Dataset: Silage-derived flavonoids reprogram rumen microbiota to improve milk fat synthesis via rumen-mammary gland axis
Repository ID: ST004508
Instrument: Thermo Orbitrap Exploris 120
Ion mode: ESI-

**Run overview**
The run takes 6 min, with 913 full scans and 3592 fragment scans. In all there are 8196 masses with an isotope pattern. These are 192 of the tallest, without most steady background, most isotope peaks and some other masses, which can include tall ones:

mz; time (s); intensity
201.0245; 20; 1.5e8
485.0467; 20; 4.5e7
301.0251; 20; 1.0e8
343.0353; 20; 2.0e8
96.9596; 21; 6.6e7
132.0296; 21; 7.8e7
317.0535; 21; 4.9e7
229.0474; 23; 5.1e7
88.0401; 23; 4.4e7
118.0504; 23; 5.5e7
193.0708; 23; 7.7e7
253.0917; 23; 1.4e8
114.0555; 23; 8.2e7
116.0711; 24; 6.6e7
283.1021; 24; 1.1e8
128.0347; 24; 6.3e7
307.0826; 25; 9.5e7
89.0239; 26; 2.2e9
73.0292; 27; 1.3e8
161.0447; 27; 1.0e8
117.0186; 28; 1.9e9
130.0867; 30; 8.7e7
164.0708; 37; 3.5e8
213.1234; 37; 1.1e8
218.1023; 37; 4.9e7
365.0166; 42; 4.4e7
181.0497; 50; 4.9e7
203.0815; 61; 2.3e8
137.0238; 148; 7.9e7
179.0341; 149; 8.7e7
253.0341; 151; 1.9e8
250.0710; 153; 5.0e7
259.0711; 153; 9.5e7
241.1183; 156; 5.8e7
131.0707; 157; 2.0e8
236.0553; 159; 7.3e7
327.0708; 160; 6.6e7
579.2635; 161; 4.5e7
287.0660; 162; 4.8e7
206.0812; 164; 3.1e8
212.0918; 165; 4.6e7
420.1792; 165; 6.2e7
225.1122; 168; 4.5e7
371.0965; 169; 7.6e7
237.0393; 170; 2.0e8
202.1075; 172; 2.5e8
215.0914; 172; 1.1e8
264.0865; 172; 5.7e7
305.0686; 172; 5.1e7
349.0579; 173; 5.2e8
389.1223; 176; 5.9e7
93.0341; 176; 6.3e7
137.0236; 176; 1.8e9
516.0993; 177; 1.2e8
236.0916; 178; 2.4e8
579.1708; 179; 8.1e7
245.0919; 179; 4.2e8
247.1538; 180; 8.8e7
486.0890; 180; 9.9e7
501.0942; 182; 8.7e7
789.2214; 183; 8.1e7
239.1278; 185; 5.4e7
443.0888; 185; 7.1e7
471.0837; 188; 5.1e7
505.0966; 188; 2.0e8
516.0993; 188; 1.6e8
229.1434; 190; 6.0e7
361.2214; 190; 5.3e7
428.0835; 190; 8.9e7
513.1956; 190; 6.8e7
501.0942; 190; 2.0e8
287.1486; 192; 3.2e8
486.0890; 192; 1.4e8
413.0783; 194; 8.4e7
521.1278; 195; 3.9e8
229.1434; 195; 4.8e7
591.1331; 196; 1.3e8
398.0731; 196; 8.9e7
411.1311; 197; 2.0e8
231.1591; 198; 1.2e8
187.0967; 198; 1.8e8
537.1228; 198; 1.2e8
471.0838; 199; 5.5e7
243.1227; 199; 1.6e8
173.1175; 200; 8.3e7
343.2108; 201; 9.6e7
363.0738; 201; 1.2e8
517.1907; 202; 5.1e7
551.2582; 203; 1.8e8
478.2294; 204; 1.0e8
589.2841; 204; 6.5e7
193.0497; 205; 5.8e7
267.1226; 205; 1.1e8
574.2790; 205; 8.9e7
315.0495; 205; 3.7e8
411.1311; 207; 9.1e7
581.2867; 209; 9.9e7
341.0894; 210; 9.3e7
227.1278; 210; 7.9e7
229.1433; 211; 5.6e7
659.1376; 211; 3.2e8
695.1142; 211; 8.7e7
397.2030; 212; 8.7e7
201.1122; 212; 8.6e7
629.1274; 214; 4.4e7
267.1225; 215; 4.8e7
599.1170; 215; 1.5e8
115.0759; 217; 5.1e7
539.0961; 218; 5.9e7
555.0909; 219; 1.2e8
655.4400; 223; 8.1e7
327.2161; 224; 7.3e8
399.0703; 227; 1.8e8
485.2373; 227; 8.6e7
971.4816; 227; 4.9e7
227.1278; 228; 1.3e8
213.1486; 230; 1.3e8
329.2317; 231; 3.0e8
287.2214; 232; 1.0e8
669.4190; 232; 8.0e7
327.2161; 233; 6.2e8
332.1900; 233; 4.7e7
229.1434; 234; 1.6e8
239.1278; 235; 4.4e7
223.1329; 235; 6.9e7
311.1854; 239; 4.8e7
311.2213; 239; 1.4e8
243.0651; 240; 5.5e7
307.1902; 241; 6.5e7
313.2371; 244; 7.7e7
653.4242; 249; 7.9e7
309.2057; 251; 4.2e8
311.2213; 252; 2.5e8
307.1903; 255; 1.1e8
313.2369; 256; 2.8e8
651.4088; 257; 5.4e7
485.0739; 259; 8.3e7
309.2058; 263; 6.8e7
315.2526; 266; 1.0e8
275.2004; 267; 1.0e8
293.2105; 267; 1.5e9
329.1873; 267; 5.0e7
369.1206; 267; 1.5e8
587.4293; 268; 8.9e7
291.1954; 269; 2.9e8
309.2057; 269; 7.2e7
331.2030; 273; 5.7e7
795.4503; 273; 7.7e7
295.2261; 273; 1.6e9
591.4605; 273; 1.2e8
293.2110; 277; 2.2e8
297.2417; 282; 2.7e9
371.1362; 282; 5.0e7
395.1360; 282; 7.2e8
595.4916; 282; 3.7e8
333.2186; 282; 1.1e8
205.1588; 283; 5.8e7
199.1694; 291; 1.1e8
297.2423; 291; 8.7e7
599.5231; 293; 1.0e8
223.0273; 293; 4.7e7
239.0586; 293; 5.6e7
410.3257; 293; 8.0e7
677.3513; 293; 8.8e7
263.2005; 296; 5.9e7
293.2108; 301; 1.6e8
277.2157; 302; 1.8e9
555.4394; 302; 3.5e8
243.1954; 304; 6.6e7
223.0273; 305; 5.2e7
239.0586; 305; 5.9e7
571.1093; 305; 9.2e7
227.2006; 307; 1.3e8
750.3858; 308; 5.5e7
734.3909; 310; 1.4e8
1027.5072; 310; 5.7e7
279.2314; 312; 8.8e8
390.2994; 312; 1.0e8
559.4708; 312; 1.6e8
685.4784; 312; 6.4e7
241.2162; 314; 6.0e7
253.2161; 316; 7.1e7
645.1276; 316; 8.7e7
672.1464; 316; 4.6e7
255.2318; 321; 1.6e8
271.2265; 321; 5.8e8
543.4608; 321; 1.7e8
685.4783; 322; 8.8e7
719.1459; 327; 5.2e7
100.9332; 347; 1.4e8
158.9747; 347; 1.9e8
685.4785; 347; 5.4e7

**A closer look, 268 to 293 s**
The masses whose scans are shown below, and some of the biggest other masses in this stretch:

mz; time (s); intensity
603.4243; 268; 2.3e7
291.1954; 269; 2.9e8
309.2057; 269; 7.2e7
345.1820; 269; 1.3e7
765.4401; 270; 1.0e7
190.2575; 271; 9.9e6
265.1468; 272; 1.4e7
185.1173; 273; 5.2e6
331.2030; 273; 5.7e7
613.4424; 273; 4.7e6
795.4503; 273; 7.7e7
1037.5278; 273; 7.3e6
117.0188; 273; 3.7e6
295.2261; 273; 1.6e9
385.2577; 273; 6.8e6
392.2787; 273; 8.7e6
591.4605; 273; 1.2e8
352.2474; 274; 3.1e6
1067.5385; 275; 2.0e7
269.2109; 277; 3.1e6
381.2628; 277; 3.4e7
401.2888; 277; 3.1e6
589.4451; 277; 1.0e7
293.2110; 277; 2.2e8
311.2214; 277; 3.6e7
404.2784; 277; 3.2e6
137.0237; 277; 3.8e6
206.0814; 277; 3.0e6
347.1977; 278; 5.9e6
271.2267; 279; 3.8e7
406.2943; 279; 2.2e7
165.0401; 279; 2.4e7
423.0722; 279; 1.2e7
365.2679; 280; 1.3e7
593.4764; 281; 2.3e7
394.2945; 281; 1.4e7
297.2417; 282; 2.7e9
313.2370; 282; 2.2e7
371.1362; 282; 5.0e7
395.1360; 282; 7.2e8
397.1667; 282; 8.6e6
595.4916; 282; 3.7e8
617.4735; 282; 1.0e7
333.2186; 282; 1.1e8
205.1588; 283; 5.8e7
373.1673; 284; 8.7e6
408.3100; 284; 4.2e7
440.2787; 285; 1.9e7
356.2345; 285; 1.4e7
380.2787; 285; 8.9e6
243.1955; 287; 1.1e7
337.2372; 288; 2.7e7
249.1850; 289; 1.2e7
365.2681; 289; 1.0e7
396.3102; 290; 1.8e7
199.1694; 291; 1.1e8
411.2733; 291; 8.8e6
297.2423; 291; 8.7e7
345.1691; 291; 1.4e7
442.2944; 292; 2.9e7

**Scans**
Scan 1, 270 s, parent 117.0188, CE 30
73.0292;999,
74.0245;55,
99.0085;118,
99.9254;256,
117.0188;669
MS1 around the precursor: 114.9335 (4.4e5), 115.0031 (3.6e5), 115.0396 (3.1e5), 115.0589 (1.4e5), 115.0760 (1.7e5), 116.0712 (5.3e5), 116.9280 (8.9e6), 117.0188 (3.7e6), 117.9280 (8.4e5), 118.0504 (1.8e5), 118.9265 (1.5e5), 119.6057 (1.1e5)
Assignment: Ion C4H5O4-, likely [M-H]- of C4H6O4; structure open. (p = 0.98).
Candidates for C4H6O4 [M-H]-, with the chance of each: Succinic acid, O=C(O)CCC(=O)O 0.38; something else 0.62
Fragment ions: 73.0292 = C3H5O2-; 99.0085 = C4H3O3-; 117.0188 = precursor

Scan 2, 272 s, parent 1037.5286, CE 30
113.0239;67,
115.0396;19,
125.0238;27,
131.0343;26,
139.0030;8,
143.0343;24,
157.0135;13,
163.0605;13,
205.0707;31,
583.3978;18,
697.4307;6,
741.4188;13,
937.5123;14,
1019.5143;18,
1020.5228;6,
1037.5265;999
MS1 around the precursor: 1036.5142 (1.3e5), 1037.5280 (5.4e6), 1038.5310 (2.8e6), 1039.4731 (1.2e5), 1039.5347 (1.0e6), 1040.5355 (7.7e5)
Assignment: Ion C53H81O20-, likely [M-H]- of C53H82O20; structure open. (p = 0.97). Likely class: Organooxygen compounds.
Candidates for C53H82O20 [M-H]-, with the chance of each: 3-Rha(1-2)Ara(1-2)GluA-22-DDMP Soyasaponenol B (NMR), CC1=C(O)C(=O)CC(OC2CC(C)(C)CC3C4=CCC5C6(C)CCC(OC7OC(C(=O)O)C(O)C(O)C7OC7OCC(O)C(O)C7OC7OC(C)C(O)C(O)C7O)C(C)(CO)C6CCC5(C)C4(C)CCC23C)O1 0.25; something else 0.75
Fragment ions: 113.0239 = C5H5O3-; 115.0396 = C5H7O3-; 125.0238 = C6H5O3-; 131.0343 = C5H7O4-; 143.0343 = C6H7O4-; 157.0135 = C6H5O5-; 163.0605 = C6H11O5-; 205.0707 = C8H13O6-; 583.3978 = C36H55O6-; 697.4307 = C41H61O9-; 741.4188 = C42H61O11-; 937.5123 = C49H77O17-; 1037.5265 = precursor

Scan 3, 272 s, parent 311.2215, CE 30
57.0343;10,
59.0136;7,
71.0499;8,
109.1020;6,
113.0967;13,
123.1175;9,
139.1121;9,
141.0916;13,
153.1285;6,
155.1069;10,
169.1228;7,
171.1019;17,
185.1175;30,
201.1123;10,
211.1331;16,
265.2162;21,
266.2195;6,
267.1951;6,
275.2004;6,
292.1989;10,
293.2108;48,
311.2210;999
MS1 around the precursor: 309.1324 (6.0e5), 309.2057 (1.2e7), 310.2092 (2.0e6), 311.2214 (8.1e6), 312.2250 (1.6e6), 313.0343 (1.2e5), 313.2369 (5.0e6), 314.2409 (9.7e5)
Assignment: Ion formula C18H31O4-; adduct and structure open. (p = 1.00).
Fragment ions: 57.0343 = C3H5O-; 59.0136 = C2H3O2-; 71.0499 = C4H7O-; 109.1020 = C8H13-; 113.0967 = C7H13O-; 123.1175 = C9H15-; 139.1121 = C9H15O-; 141.0916 = C8H13O2-; 153.1285 = C10H17O-; 155.1069 = C9H15O2-; 169.1228 = C10H17O2-; 171.1019 = C9H15O3-; 185.1175 = C10H17O3-; 201.1123 = C10H17O4-; 211.1331 = C12H19O3-; 265.2162 = C17H29O2-; 267.1951 = C16H27O3-; 275.2004 = C18H27O2-; 293.2108 = C18H29O3-; 311.2210 = precursor

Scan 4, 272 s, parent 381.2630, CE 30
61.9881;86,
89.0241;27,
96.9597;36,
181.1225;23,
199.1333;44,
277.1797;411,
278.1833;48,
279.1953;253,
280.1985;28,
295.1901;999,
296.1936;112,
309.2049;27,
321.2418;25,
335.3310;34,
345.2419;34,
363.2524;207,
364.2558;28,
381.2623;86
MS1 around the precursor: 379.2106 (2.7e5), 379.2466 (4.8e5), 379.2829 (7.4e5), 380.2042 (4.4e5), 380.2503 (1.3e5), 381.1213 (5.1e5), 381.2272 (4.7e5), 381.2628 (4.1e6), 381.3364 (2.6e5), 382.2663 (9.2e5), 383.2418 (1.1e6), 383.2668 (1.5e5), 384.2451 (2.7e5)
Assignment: Ion formula C22H37O5-; adduct and structure open. (p = 1.00). Likely class: Fatty Acyls.
Fragment ions: 199.1333 = C11H19O3-; 277.1797 = C17H25O3-; 279.1953 = C17H27O3-; 295.1901 = C17H27O4-; 363.2524 = C22H35O4-; 381.2623 = precursor

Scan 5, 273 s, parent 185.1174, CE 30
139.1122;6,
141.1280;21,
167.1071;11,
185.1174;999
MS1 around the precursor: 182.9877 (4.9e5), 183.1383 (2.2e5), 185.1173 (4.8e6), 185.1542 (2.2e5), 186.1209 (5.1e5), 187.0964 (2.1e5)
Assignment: Ion formula C10H17O3-; adduct and structure open. May be an in-source fragment. (p = 1.00).
Fragment ions: 139.1122 = C9H15O-; 141.1280 = C9H17O-; 167.1071 = C10H15O2-; 185.1174 = precursor

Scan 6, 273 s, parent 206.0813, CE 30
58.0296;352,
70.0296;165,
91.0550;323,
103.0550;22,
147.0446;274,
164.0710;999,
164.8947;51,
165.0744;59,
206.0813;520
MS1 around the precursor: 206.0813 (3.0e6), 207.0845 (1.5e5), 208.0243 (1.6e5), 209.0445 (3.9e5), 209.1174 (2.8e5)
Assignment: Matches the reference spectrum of N-acetylphenylalanine. Formula C11H13NO3, ion [M-H]-, structure CC(=O)NC(Cc1ccccc1)C(=O)O.
Fragment ions: 58.0296 = C2H4NO-; 70.0296 = C3H4NO-; 91.0550 = C7H7- from *Cc1ccccc1; 147.0446 = C9H7O2- from *C(Cc1ccccc1)C(=O)O; 164.0710 = C9H10NO2-; 206.0813 = precursor

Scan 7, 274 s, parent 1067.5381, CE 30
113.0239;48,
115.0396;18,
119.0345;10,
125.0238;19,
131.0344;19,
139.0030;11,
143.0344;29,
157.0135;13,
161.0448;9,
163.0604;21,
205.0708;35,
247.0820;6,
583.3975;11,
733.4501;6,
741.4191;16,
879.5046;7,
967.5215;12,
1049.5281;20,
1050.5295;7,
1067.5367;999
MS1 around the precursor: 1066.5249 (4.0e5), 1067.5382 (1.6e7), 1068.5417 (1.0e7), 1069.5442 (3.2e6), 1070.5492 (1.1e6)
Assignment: Ion formula C54H83O21-; adduct and structure open. (p = 0.99). Likely class: Prenol lipids.
Fragment ions: 113.0239 = C5H5O3-; 115.0396 = C5H7O3-; 119.0345 = C4H7O4-; 125.0238 = C6H5O3-; 131.0344 = C5H7O4-; 143.0344 = C6H7O4-; 157.0135 = C6H5O5-; 161.0448 = C6H9O5-; 163.0604 = C6H11O5-; 205.0708 = C8H13O6-; 247.0820 = C10H15O7-; 733.4501 = C41H65O11-; 741.4191 = C42H61O11-; 967.5215 = C50H79O18-; 1049.5281 = C54H81O20-; 1067.5367 = precursor

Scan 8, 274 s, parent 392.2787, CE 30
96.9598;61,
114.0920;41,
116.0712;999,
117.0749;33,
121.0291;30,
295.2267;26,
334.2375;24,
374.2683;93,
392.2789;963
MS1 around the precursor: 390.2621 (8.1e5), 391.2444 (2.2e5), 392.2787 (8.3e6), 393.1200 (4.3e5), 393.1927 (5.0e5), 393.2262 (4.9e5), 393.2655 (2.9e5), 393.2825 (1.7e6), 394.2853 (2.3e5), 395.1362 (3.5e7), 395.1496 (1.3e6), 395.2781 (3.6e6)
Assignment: Ion C23H38NO4-, likely [M-H]- of C23H39NO4; structure open. (p = 0.99). Likely class: Carboxylic acids and derivatives.
Fragment ions: 114.0920 = C6H12NO-; 116.0712 = C5H10NO2-; 374.2683 = C23H36NO3-; 392.2789 = precursor

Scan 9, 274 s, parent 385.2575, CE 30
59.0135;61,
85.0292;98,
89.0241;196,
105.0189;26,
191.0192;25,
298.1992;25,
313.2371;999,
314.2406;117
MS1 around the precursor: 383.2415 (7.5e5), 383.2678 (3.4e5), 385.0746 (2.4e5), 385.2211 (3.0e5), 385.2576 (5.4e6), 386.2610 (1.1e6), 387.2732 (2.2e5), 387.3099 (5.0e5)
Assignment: Ion formula C21H37O6-; adduct and structure open. (p = 0.97).
Fragment ions: 59.0135 = C2H3O2-; 85.0292 = C4H5O2-; 89.0241 = C3H5O3-; 313.2371 = C18H33O4-

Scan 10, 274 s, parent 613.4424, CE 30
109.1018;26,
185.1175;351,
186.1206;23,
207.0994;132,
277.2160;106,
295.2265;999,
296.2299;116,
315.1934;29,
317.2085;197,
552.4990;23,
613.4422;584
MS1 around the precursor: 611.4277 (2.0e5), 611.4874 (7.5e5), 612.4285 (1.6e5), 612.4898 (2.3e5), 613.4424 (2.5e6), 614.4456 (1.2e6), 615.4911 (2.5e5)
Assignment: Ion formula C36H62NaO6-; adduct and structure open. This ion alone may not settle the call. (p = 0.93).
Fragment ions: 185.1175 = C10H17O3-; 207.0994 = C10H16NaO3-; 277.2160 = C18H29O2-; 295.2265 = C18H31O3-; 317.2085 = C18H30NaO3-; 613.4422 = precursor

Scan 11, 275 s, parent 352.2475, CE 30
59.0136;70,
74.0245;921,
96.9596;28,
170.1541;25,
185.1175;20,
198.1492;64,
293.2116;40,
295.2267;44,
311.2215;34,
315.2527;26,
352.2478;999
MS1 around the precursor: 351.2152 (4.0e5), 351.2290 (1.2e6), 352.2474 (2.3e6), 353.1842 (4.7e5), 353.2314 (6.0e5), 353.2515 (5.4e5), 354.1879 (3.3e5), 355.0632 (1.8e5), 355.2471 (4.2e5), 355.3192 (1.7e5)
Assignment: Ion C20H34NO4-; neutral C20H35NO4, RDBE 4; structure open.
Fragment ions: 59.0136 = C2H3O2-; 74.0245 = C2H4NO2-; 198.1492 = C11H20NO2-; 293.2116 = C18H29O3-; 295.2267 = C18H31O3-; 352.2478 = precursor

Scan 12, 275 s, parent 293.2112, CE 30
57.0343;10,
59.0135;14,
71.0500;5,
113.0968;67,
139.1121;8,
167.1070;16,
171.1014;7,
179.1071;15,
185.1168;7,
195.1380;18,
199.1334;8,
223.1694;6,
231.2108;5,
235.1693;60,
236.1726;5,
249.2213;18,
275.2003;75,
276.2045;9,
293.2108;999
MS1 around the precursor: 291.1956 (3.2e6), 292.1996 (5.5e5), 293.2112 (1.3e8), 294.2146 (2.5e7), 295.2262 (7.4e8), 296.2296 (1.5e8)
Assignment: Comes out with scan 3, and the two masses fit one molecule, C18H32O4, as [M-H]- there and [M-H-H2O]- here. That would make the ion C18H29O3-.
Fragment ions: 57.0343 = C3H5O-; 59.0135 = C2H3O2-; 71.0500 = C4H7O-; 113.0968 = C7H13O-; 139.1121 = C9H15O-; 167.1070 = C10H15O2-; 171.1014 = C9H15O3-; 179.1071 = C11H15O2-; 185.1168 = C10H17O3-; 195.1380 = C12H19O2-; 199.1334 = C11H19O3-; 223.1694 = C14H23O2-; 231.2108 = C17H27-; 235.1693 = C15H23O2-; 249.2213 = C17H29O-; 275.2003 = C18H27O2-; 293.2108 = precursor

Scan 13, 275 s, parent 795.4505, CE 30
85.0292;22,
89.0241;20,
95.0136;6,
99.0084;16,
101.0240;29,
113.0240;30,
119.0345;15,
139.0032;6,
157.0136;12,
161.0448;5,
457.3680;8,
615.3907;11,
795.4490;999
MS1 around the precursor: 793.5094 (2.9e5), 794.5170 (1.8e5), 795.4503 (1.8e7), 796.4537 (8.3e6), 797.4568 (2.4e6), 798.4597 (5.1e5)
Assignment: Ion formula C42H67O14-; adduct and structure open. (p = 1.00). Likely class: Prenol lipids.
Fragment ions: 85.0292 = C4H5O2-; 89.0241 = C3H5O3-; 95.0136 = C5H3O2-; 99.0084 = C4H3O3-; 101.0240 = C4H5O3-; 113.0240 = C5H5O3-; 119.0345 = C4H7O4-; 157.0136 = C6H5O5-; 161.0448 = C6H9O5-; 457.3680 = C30H49O3-; 795.4490 = precursor

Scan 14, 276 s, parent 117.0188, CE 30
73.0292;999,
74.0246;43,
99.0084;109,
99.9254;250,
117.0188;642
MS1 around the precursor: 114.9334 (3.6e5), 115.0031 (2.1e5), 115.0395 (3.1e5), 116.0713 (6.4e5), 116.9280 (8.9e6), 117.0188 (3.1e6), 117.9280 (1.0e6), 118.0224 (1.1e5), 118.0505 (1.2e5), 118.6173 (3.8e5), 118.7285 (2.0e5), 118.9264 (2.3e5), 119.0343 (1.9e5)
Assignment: Ion C4H5O4-, likely [M-H]- of C4H6O4; structure open. (p = 0.99).
Candidates for C4H6O4 [M-H]-, with the chance of each: Succinic acid, O=C(O)CCC(=O)O 0.38; something else 0.62
Fragment ions: 73.0292 = C3H5O2-; 99.0084 = C4H3O3-; 117.0188 = precursor

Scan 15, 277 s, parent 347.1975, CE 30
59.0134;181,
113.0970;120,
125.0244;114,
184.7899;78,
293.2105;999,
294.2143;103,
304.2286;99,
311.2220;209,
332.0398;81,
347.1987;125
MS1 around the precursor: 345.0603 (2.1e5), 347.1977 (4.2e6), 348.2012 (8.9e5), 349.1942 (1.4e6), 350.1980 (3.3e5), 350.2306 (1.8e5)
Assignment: Comes out with scan 3, and together they fit one molecule, C18H32O4, as [M-H]- there and [M+Cl]- here. So this ion is probably C18H32ClO4-.
Fragment ions: 59.0134 = C2H3O2-; 113.0970 = C7H13O-; 125.0244 = C6H5O3-; 293.2105 = C18H29O3-; 311.2220 = C18H31O4-; 347.1987 = precursor

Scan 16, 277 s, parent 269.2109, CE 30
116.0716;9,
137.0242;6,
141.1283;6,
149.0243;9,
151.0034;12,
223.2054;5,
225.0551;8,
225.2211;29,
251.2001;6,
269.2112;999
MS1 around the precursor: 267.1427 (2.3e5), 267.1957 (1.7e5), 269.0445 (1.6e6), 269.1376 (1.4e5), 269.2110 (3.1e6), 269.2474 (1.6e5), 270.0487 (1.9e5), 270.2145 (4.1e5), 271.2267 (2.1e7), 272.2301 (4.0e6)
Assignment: Ion formula C16H29O3-; adduct and structure open. (p = 0.99).
Fragment ions: 141.1283 = C9H17O-; 223.2054 = C15H27O-; 225.2211 = C15H29O-; 251.2001 = C16H27O2-; 269.2112 = precursor

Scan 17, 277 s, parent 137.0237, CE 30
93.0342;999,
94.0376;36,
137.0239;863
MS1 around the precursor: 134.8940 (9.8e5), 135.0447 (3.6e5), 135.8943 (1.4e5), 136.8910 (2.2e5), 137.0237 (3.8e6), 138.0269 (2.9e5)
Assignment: Ion C7H5O3-, likely [M-H]- of C7H6O3; structure open. (p = 0.99).
Candidates for C7H6O3 [M-H]-, with the chance of each: 4-Hydroxybenzoic acid, O=C(O)c1ccc(O)cc1 0.24; Salicylic acid, O=C(O)c1ccccc1O 0.15; 3-oxocyclohexa-1,4-diene-1-carboxylic acid, O=C1C=CCC(C(=O)O)=C1 0.03; something else 0.58
Fragment ions: 93.0342 = C6H5O-; 137.0239 = precursor

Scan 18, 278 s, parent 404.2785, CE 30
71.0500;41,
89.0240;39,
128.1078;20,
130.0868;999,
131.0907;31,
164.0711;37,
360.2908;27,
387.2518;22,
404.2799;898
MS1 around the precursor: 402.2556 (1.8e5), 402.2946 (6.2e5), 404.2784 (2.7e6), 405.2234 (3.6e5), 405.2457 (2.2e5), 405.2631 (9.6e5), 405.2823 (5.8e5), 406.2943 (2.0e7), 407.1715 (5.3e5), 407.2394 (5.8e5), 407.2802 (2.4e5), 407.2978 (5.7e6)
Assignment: Best ion formula, uncertain: C24H38NO4-. (p = 0.67). Likely class: Carboxylic acids and derivatives.
Fragment ions: 71.0500 = C4H7O-; 130.0868 = C6H12NO2-; 404.2799 = precursor

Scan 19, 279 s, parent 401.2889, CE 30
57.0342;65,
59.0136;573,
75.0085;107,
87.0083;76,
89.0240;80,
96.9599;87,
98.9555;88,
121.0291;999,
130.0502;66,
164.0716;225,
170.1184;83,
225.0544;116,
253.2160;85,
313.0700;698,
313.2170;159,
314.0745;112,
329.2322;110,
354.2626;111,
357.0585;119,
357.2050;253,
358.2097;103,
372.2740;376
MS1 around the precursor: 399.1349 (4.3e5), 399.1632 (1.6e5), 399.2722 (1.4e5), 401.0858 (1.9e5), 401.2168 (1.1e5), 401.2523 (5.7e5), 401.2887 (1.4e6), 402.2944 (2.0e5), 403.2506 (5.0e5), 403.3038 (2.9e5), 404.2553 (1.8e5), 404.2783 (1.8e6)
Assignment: Best ion formula, uncertain: C22H41O6-.

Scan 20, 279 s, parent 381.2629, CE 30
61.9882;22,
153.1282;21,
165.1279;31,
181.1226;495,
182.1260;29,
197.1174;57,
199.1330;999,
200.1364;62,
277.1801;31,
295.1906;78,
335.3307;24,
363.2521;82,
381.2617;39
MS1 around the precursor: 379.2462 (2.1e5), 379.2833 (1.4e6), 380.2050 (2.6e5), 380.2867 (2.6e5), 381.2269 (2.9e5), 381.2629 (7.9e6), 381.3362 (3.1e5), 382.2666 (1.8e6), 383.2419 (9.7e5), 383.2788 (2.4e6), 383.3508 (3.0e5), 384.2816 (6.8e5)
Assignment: Ion formula C22H37O5-; adduct and structure open. (p = 1.00).
Fragment ions: 181.1226 = C11H17O2-; 197.1174 = C11H17O3-; 199.1330 = C11H19O3-; 295.1906 = C17H27O4-; 363.2521 = C22H35O4-; 381.2617 = precursor

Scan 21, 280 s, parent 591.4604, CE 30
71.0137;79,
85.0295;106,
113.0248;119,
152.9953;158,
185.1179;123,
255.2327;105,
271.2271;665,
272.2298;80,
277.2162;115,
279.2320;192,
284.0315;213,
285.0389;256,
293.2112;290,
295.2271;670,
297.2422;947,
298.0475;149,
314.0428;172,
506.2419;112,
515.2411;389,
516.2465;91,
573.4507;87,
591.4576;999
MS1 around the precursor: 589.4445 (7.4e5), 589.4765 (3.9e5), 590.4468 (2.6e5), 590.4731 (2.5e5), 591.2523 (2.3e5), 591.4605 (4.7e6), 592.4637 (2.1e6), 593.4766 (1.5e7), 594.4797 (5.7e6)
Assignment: Best ion formula, uncertain: C36H63O6-. (p = 0.76).
Fragment ions: 71.0137 = C3H3O2-; 85.0295 = C4H5O2-; 113.0248 = C5H5O3-; 185.1179 = C10H17O3-; 255.2327 = C16H31O2-; 271.2271 = C16H31O3-; 277.2162 = C18H29O2-; 279.2320 = C18H31O2-; 293.2112 = C18H29O3-; 295.2271 = C18H31O3-; 297.2422 = C18H33O3-; 573.4507 = C36H61O5-; 591.4576 = precursor

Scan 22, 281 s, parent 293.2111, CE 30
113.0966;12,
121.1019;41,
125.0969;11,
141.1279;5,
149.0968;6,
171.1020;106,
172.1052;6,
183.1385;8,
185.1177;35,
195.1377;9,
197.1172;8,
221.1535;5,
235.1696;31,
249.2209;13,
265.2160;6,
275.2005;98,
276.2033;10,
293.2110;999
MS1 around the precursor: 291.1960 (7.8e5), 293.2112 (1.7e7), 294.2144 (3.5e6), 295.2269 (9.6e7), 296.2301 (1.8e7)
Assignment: Comes out with scan 3, and together they fit one molecule, C18H32O4, as [M-H]- there and [M-H-H2O]- here. So this ion is probably C18H29O3-.
Fragment ions: 113.0966 = C7H13O-; 121.1019 = C9H13-; 125.0969 = C8H13O-; 141.1279 = C9H17O-; 149.0968 = C10H13O-; 171.1020 = C9H15O3-; 183.1385 = C11H19O2-; 185.1177 = C10H17O3-; 195.1377 = C12H19O2-; 197.1172 = C11H17O3-; 221.1535 = C14H21O2-; 235.1696 = C15H23O2-; 249.2209 = C17H29O-; 265.2160 = C17H29O2-; 275.2005 = C18H27O2-; 293.2110 = precursor

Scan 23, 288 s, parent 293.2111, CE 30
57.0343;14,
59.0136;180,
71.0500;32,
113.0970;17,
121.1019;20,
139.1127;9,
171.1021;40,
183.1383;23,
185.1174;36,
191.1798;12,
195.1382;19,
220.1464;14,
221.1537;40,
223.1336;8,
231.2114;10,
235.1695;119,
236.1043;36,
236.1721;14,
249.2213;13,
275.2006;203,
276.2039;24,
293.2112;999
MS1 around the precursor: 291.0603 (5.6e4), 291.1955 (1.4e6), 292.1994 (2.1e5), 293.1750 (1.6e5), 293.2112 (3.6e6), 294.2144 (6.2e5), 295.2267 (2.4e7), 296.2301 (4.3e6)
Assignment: This mass peaks at the same time as that of scan 3, and the two masses fit one molecule, C18H32O4, as [M-H]- there and [M-H-H2O]- here. So this ion is probably C18H29O3-.
Fragment ions: 57.0343 = C3H5O-; 59.0136 = C2H3O2-; 71.0500 = C4H7O-; 113.0970 = C7H13O-; 121.1019 = C9H13-; 139.1127 = C9H15O-; 171.1021 = C9H15O3-; 183.1383 = C11H19O2-; 185.1174 = C10H17O3-; 191.1798 = C14H23-; 195.1382 = C12H19O2-; 221.1537 = C14H21O2-; 223.1336 = C13H19O3-; 231.2114 = C17H27-; 235.1695 = C15H23O2-; 249.2213 = C17H29O-; 275.2006 = C18H27O2-; 293.2112 = precursor

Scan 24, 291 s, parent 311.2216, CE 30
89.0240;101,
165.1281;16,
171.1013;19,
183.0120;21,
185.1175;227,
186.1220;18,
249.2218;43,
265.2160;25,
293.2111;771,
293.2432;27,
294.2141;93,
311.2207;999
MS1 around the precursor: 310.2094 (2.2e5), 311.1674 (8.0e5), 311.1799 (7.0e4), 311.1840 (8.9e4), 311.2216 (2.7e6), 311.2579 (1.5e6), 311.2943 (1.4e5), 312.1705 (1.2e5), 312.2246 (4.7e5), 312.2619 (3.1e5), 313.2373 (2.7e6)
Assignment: This mass peaks at the same time as that of scan 15, and the two masses fit one molecule, C18H32O4, as [M+Cl]- there and [M-H]- here. So this ion is probably C18H31O4-.
Fragment ions: 89.0240 = C3H5O3-; 185.1175 = C10H17O3-; 249.2218 = C17H29O-; 293.2111 = C18H29O3-; 311.2207 = precursor

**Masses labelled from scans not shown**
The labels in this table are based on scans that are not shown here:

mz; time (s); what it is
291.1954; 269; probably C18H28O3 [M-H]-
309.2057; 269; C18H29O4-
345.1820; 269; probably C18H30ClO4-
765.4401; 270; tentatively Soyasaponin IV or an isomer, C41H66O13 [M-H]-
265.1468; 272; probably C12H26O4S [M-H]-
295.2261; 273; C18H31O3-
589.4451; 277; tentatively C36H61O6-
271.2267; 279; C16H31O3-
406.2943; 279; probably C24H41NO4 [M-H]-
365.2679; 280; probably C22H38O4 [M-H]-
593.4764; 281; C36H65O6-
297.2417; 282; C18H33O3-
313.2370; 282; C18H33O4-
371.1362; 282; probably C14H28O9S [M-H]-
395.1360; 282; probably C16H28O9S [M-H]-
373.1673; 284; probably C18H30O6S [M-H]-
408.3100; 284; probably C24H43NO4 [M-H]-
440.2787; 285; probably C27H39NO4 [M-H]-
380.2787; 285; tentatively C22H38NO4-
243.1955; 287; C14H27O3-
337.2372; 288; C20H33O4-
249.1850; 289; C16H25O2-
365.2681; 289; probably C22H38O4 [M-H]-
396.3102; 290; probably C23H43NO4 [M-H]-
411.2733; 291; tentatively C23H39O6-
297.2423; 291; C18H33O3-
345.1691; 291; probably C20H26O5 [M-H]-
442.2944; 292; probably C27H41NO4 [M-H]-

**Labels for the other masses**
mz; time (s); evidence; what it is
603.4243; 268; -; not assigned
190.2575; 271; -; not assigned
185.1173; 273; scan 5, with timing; C10H17O3-, probably an in-source fragment of the molecule that gives 591.4605 (tentatively C36H63O6-)
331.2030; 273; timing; probably [M+Cl]- of the molecule that gives 295.2261 (C18H32O3)
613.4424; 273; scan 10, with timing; probably [2M+Na-2H]- of the molecule that gives 295.2261 (C18H32O3)
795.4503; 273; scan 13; C42H67O14-
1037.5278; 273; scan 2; probably C53H82O20 [M-H]-
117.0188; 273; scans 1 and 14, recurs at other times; probably C4H6O4 [M-H]- (perhaps background, or a peak's tail)
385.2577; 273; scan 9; C21H37O6-
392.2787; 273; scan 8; probably C23H39NO4 [M-H]-
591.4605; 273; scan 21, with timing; probably [2M-H]- of the molecule that gives 295.2261 (C18H32O3)
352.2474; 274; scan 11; C20H34NO4-
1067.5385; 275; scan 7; C54H83O21-
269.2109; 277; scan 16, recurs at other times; C16H29O3- (perhaps background, or a peak's tail)
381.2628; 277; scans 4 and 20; C22H37O5-
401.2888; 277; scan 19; tentatively C22H41O6-
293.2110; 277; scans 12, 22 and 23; C18H29O3-
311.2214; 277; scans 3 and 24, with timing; probably [M-H]- of the molecule that gives 347.1977 (C18H32O4)
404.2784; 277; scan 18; tentatively C24H38NO4-
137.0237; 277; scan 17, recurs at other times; probably C7H6O3 [M-H]- (perhaps background, or a peak's tail)
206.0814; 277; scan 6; putatively N-acetylphenylalanine, C11H13NO3 [M-H]-
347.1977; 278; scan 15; probably C18H32O4 [M+Cl]-
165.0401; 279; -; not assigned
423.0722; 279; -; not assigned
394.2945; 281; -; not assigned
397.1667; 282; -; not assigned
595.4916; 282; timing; probably [2M-H]- of the molecule that gives 297.2417 (C18H34O3)
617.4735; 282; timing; probably [2M+Na-2H]- of the molecule that gives 297.2417 (C18H34O3)
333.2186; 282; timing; probably [M+Cl]- of the molecule that gives 297.2417 (C18H34O3)
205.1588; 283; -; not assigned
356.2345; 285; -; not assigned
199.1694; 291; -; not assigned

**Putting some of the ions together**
- At 273 s, 4 masses probably come from one molecule, C18H32O3: 295.2261 [M-H]-, 331.2030 [M+Cl]-, 591.4605 [2M-H]- and 613.4424 [2M+Na-2H]-.
- At 278 s, 2 masses probably come from one molecule, C18H32O4: 347.1977 [M+Cl]- and 311.2214 [M-H]-.
- At 282 s, 4 masses probably come from one molecule, C18H34O3: 297.2417 [M-H]-, 333.2186 [M+Cl]-, 595.4916 [2M-H]- and 617.4735 [2M+Na-2H]-.